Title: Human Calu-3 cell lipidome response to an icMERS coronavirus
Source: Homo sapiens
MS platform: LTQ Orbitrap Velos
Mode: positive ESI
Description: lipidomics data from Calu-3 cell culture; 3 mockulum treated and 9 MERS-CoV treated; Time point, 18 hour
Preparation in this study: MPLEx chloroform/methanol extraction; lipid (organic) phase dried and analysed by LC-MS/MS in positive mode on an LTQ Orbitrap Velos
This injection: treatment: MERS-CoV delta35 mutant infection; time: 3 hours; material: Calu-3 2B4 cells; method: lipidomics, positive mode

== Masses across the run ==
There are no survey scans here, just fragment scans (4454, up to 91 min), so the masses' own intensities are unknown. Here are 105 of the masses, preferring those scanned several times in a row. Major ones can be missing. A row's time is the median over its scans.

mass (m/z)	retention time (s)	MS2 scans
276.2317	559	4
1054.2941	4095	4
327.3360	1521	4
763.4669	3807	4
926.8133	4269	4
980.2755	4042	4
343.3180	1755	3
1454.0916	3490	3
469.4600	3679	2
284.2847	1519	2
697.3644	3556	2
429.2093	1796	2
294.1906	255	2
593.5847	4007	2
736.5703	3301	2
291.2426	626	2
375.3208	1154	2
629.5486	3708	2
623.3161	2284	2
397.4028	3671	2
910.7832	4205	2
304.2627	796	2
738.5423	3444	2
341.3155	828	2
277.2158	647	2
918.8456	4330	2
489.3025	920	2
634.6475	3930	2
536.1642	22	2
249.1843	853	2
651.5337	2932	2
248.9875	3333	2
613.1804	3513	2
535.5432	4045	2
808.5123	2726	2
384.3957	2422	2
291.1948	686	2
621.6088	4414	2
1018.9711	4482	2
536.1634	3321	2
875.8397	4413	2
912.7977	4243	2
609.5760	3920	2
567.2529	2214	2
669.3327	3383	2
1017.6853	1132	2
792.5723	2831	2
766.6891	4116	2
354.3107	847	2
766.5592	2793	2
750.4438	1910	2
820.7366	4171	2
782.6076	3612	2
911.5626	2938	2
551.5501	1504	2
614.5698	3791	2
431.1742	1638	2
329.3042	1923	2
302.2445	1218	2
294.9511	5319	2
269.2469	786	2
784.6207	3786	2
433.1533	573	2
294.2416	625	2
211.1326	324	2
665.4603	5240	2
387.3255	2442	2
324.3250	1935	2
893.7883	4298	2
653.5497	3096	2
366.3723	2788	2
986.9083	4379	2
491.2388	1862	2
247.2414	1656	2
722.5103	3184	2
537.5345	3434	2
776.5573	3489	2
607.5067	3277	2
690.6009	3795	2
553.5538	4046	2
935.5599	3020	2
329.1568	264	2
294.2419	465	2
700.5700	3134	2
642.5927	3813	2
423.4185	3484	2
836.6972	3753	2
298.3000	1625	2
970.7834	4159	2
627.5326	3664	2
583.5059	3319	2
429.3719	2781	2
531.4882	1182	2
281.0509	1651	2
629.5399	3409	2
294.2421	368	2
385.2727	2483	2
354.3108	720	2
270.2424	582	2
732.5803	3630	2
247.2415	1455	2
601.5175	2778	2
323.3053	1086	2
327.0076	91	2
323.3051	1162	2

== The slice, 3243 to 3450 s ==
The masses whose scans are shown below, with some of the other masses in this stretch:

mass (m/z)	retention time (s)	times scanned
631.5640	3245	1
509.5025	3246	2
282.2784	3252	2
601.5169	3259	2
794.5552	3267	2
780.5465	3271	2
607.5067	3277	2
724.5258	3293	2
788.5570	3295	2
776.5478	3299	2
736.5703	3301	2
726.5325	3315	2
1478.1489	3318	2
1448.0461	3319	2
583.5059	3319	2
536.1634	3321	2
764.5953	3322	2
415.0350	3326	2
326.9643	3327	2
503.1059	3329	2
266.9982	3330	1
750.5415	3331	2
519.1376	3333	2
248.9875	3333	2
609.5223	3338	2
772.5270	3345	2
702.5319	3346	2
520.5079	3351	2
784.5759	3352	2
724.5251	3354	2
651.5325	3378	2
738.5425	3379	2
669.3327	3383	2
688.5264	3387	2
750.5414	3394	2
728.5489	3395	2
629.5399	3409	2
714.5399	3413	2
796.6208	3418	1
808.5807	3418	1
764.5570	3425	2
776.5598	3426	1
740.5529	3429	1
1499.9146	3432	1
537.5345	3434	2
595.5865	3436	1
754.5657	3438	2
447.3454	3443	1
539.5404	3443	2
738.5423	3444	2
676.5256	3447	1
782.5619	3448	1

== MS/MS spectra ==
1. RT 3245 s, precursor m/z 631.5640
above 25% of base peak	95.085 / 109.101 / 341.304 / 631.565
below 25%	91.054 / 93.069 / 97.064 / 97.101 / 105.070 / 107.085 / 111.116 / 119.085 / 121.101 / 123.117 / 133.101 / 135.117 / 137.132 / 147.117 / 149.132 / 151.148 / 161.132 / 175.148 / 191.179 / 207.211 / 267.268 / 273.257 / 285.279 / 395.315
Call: C41H75O4+; most likely C41H76O5 as [M+H-H2O]+. No structure assigned. Confidence 0.91.
Peak formulas, by exact mass: 91.054 C7H7+; 93.069 C7H9+; 95.085 C7H11+; 97.064 C6H9O+; 97.101 C7H13+; 105.070 C8H9+; 107.085 C8H11+; 109.101 C8H13+; 111.116 C8H15+; 119.085 C9H11+; 121.101 C9H13+; 123.117 C9H15+; 133.101 C10H13+; 135.117 C10H15+; 137.132 C10H17+; 147.117 C11H15+; 149.132 C11H17+; 151.148 C11H19+; 161.132 C12H17+; 175.148 C13H19+; 191.179 C14H23+; 267.268 C18H35O+; 273.257 C20H33+; 341.304 C21H41O3+; 395.315 C24H43O4+; 631.565 precursor

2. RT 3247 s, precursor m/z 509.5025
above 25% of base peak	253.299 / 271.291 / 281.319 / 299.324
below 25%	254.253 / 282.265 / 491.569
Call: The ion is C32H65N2O2+. This scan alone may not settle the call. Some main peaks are unassigned, so the spectrum may be mixed.

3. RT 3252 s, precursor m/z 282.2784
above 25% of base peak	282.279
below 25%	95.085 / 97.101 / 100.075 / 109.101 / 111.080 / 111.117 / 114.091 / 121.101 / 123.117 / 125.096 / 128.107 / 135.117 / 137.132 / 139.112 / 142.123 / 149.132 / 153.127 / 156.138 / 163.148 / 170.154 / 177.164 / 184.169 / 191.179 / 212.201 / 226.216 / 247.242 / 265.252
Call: A weak lead: FA 18:1 amide, C18H35NO, [M+H]+. Confidence 0.61.
Peak formulas, by exact mass: 95.085 C7H11+ (C11H25NO lost); 97.101 C7H13+ (C11H23NO lost); 100.075 C5H10NO+ (C13H26 lost); 109.101 C8H13+ (C10H23NO lost); 111.080 C7H11O+ (C11H25N lost); 111.117 C8H15+ (C10H21NO lost); 114.091 C6H12NO+ (C12H24 lost); 121.101 C9H13+; 123.117 C9H15+ (C9H21NO lost); 125.096 C8H13O+ (C10H23N lost); 128.107 C7H14NO+ (C11H22 lost); 135.117 C10H15+; 137.132 C10H17+ (C8H19NO lost); 139.112 C9H15O+ (C9H21N lost); 142.123 C8H16NO+ (C10H20 lost); 149.132 C11H17+; 153.127 C10H17O+ (C8H19N lost); 156.138 C9H18NO+ (C9H18 lost); 170.154 C10H20NO+ (C8H16 lost); 184.169 C11H22NO+ (C7H14 lost); 212.201 C13H26NO+ (C5H10 lost); 226.216 C14H28NO+ (C4H8 lost); 247.242 C18H31+ (H2O + NH3 lost); 265.252 C18H33O+ (NH3 lost); 282.279 precursor

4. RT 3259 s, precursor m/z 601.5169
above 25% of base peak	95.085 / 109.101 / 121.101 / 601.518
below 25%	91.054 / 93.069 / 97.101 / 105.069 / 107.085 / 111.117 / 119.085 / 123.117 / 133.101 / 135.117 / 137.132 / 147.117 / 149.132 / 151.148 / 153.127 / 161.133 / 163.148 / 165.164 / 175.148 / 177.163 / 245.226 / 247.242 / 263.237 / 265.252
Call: C39H69O4+; most likely C39H70O5 as [M+H-H2O]+. No structure assigned. Confidence 0.84.
Peak formulas, by exact mass: 91.054 C7H7+; 93.069 C7H9+; 95.085 C7H11+; 97.101 C7H13+; 105.069 C8H9+; 107.085 C8H11+; 109.101 C8H13+; 111.117 C8H15+; 119.085 C9H11+; 121.101 C9H13+; 123.117 C9H15+; 133.101 C10H13+; 135.117 C10H15+; 137.132 C10H17+; 147.117 C11H15+; 149.132 C11H17+; 151.148 C11H19+; 153.127 C10H17O+; 161.133 C12H17+; 163.148 C12H19+; 165.164 C12H21+; 175.148 C13H19+; 177.163 C13H21+; 245.226 C18H29+; 247.242 C18H31+; 263.237 C18H31O+; 265.252 C18H33O+; 601.518 precursor

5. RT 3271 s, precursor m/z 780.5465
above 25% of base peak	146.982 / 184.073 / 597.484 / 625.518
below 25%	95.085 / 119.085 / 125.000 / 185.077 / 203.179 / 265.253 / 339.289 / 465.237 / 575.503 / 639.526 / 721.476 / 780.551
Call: Ion formula probably C42H80NNaO8P+. Confidence 0.62.
Peak formulas, by exact mass: 146.982 C2H5NaO4P+; 339.289 C21H39O3+; 575.503 C37H67O4+; 721.476 C39H71NaO8P+ (C3H9N lost); 780.551 precursor

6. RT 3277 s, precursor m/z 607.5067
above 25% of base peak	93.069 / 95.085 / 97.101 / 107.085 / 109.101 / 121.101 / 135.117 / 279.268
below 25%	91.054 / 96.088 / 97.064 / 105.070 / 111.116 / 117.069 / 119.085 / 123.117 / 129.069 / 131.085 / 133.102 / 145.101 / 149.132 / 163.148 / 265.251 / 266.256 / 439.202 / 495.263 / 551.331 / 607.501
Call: Ion formula probably C41H67O3+.
Peak formulas, by exact mass: 91.054 C7H7+; 93.069 C7H9+; 95.085 C7H11+; 97.064 C6H9O+; 97.101 C7H13+; 105.070 C8H9+; 107.085 C8H11+; 109.101 C8H13+; 111.116 C8H15+; 117.069 C9H9+; 119.085 C9H11+; 121.101 C9H13+; 123.117 C9H15+; 129.069 C10H9+; 131.085 C10H11+; 133.102 C10H13+; 135.117 C10H15+; 145.101 C11H13+; 149.132 C11H17+; 163.148 C12H19+; 279.268 C19H35O+; 607.501 precursor

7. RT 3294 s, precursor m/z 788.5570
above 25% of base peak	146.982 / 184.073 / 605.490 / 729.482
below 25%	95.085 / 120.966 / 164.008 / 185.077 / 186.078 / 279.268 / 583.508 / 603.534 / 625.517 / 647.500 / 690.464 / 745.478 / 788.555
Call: Likely the lipid PC O-36:5 (C44H80NO7P, [M+Na]+). Confidence 0.89.
Peak formulas, by exact mass: 146.982 C2H5NaO4P+; 164.008 C2H8NNaO4P+; 279.268 C19H35O+; 583.508 C39H67O3+; 603.534 C39H71O4+ (C5H9NNaO3P lost); 729.482 C41H71NaO7P+ (C3H9N lost); 788.555 precursor

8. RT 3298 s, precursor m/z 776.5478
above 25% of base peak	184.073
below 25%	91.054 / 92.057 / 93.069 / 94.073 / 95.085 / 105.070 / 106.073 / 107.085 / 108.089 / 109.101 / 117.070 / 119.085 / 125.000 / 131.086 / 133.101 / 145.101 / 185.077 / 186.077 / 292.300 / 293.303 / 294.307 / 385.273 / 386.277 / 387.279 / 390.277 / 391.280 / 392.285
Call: Ion formula probably C45H77NO7P+. What was isolated is the M+2 isotope of that ion. Confidence 0.82.

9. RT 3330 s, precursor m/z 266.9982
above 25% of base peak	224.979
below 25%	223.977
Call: Likely inorganic or metal-containing ion. This scan alone may not settle the call. Confidence 0.78.

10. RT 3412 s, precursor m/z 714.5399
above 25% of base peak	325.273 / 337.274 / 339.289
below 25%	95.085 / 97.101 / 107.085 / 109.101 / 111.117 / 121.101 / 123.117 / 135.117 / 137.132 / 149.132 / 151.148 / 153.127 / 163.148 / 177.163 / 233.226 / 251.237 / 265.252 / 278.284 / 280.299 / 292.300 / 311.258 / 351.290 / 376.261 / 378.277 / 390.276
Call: C40H77NO7P+; most likely C40H76NO7P as [M+H]+. No structure assigned. Confidence 0.99.
Peak formulas, by exact mass: 95.085 C7H11+; 121.101 C9H13+; 135.117 C10H15+; 278.284 C19H36N+; 292.300 C20H38N+; 325.273 C20H37O3+; 337.274 C21H37O3+; 339.289 C21H39O3+; 351.290 C22H39O3+; 376.261 C19H39NO4P+; 390.276 C20H41NO4P+

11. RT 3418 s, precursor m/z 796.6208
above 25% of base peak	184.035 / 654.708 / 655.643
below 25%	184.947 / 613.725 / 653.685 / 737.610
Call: Ion formula probably C46H87NO7P+. This scan alone may not settle the call.

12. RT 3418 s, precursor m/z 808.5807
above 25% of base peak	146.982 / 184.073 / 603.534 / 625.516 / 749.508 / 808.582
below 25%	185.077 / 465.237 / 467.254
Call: Ion formula probably C44H84NNaO8P+. Confidence 0.77.
Peak formulas, by exact mass: 146.982 C2H5NaO4P+; 603.534 C39H71O4+; 749.508 C41H75NaO8P+ (C3H9N lost); 808.582 precursor

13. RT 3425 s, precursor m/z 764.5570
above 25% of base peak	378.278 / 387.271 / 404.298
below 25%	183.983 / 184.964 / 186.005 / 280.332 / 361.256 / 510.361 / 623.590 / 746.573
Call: The ion is C44H79NO7P+. This scan alone may not settle the call. Confidence 0.98.
Peak formulas, by exact mass: 378.278 C26H36NO+

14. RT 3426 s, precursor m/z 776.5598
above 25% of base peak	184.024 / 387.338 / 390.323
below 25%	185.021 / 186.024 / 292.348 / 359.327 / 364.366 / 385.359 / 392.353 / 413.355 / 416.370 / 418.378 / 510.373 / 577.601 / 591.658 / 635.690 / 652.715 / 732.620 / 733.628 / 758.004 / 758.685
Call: Ion formula probably C45H79NO7P+. This scan alone may not settle the call.

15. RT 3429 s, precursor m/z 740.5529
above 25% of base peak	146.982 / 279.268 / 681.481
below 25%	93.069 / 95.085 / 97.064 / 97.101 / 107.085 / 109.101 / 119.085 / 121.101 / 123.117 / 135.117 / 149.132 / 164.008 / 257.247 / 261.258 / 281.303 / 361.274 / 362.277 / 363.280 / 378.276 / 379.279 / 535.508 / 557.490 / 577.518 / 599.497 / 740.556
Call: C40H80NNaO7P+; most likely C40H80NO7P as [M+Na]+. No structure assigned. Confidence 0.88.
Peak formulas, by exact mass: 95.085 C7H11+; 97.064 C6H9O+; 109.101 C8H13+; 121.101 C9H13+; 135.117 C10H15+; 146.982 C2H5NaO4P+; 279.268 C19H35O+; 535.508 C35H67O3+; 681.481 C37H71NaO7P+ (C3H9N lost); 740.556 precursor

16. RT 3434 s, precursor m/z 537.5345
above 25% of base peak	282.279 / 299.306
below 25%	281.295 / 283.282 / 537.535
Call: Likely N-[2-(hexadecanoylamino)ethyl]hexadecanamide, CCCCCCCCCCCCCCCC(=O)NCCNC(=O)CCCCCCCCCCCCCCC or a close isomer (C34H68N2O2, [M+H]+). Confidence 0.73. Class: Fatty Acyls.
Peak formulas, by exact mass: 281.295 C18H37N2+; 282.279 C18H36NO+; 299.306 C18H39N2O+; 537.535 precursor

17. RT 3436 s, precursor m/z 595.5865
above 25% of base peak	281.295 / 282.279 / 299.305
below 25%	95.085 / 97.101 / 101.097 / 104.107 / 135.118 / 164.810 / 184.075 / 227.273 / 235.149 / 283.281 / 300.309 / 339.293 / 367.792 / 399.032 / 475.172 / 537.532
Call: Formula candidates: C36H75N4O2+ 0.23. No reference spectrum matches.

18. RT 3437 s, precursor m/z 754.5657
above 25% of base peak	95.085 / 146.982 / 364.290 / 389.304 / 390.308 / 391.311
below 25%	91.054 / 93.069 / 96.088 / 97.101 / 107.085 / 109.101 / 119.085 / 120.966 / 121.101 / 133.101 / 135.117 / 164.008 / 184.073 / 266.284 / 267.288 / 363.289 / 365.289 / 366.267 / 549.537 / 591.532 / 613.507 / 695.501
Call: By mass alone: 135.117 C10H15+, 133.101 C10H13+, 121.101 C9H13+, 119.085 C9H11+, 109.101 C8H13+, 107.085 C8H11+, 97.101 C7H13+, 95.085 C7H11+, 93.069 C7H9+, 91.054 C7H7+. Formula: undetermined. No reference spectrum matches.

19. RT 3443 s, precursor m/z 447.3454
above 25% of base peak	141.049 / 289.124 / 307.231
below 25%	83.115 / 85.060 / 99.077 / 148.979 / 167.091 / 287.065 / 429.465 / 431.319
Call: Ion formula probably C28H47O4+. This scan alone may not settle the call. Some main peaks are unassigned, so the spectrum may be mixed.

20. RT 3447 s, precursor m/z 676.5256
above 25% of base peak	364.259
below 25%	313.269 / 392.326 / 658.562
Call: The ion is C37H75NO7P+. Confidence 0.98.
Peak formulas, by exact mass: 364.259 C22H36O4+•

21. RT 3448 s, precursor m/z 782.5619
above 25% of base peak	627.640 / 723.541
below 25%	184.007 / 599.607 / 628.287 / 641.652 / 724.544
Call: Ion formula probably C42H82NNaO8P+. This scan alone may not settle the call. Some main peaks are unassigned, so the spectrum may be mixed.

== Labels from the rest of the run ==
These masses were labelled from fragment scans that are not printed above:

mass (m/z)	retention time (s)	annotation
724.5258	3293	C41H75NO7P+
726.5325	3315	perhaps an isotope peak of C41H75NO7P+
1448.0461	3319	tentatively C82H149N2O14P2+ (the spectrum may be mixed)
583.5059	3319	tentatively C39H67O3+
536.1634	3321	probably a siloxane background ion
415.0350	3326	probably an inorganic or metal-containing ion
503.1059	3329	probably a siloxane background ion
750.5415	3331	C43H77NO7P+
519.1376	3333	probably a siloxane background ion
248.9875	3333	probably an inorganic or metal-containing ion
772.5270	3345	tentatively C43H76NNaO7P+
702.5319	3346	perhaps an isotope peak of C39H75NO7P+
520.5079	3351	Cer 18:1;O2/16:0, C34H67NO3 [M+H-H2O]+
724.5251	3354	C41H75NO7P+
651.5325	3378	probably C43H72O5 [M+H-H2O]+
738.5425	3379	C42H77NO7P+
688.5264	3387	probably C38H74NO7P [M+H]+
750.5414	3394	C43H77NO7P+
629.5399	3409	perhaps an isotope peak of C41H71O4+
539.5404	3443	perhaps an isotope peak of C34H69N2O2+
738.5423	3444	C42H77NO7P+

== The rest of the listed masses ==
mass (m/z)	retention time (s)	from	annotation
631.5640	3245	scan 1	probably C41H76O5 [M+H-H2O]+
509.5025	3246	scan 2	probably C32H65N2O2+ (the spectrum may be mixed)
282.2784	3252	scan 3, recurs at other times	tentatively FA 18:1 amide, C18H35NO [M+H]+, usually a lab contaminant (perhaps background, or a peak's tail)
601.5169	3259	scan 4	probably C39H70O5 [M+H-H2O]+
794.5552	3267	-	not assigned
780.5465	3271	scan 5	tentatively C42H80NNaO8P+
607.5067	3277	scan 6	tentatively C41H67O3+
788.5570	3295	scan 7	likely PC O-36:5, C44H80NO7P [M+Na]+
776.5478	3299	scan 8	perhaps an isotope peak of C45H77NO7P+
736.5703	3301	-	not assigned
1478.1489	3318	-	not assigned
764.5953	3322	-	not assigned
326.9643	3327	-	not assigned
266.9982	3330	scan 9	probably an inorganic or metal-containing ion
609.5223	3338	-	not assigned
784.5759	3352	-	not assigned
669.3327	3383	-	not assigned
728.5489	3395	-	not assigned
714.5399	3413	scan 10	probably C40H76NO7P [M+H]+
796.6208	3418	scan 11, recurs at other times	tentatively C46H87NO7P+ (perhaps background, or a peak's tail)
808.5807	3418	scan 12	tentatively C44H84NNaO8P+
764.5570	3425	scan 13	probably C44H79NO7P+
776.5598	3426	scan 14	tentatively C45H79NO7P+
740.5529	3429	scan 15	probably C40H80NO7P [M+Na]+
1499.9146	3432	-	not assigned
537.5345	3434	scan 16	likely N-[2-(hexadecanoylamino)ethyl]hexadecanamide or an isomer, C34H68N2O2 [M+H]+, usually a lab contaminant
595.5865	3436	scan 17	not assigned
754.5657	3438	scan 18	not assigned
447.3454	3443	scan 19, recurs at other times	tentatively C28H47O4+ (the spectrum may be mixed) (perhaps background, or a peak's tail)
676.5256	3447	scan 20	C37H75NO7P+
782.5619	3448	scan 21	tentatively C42H82NNaO8P+ (the spectrum may be mixed)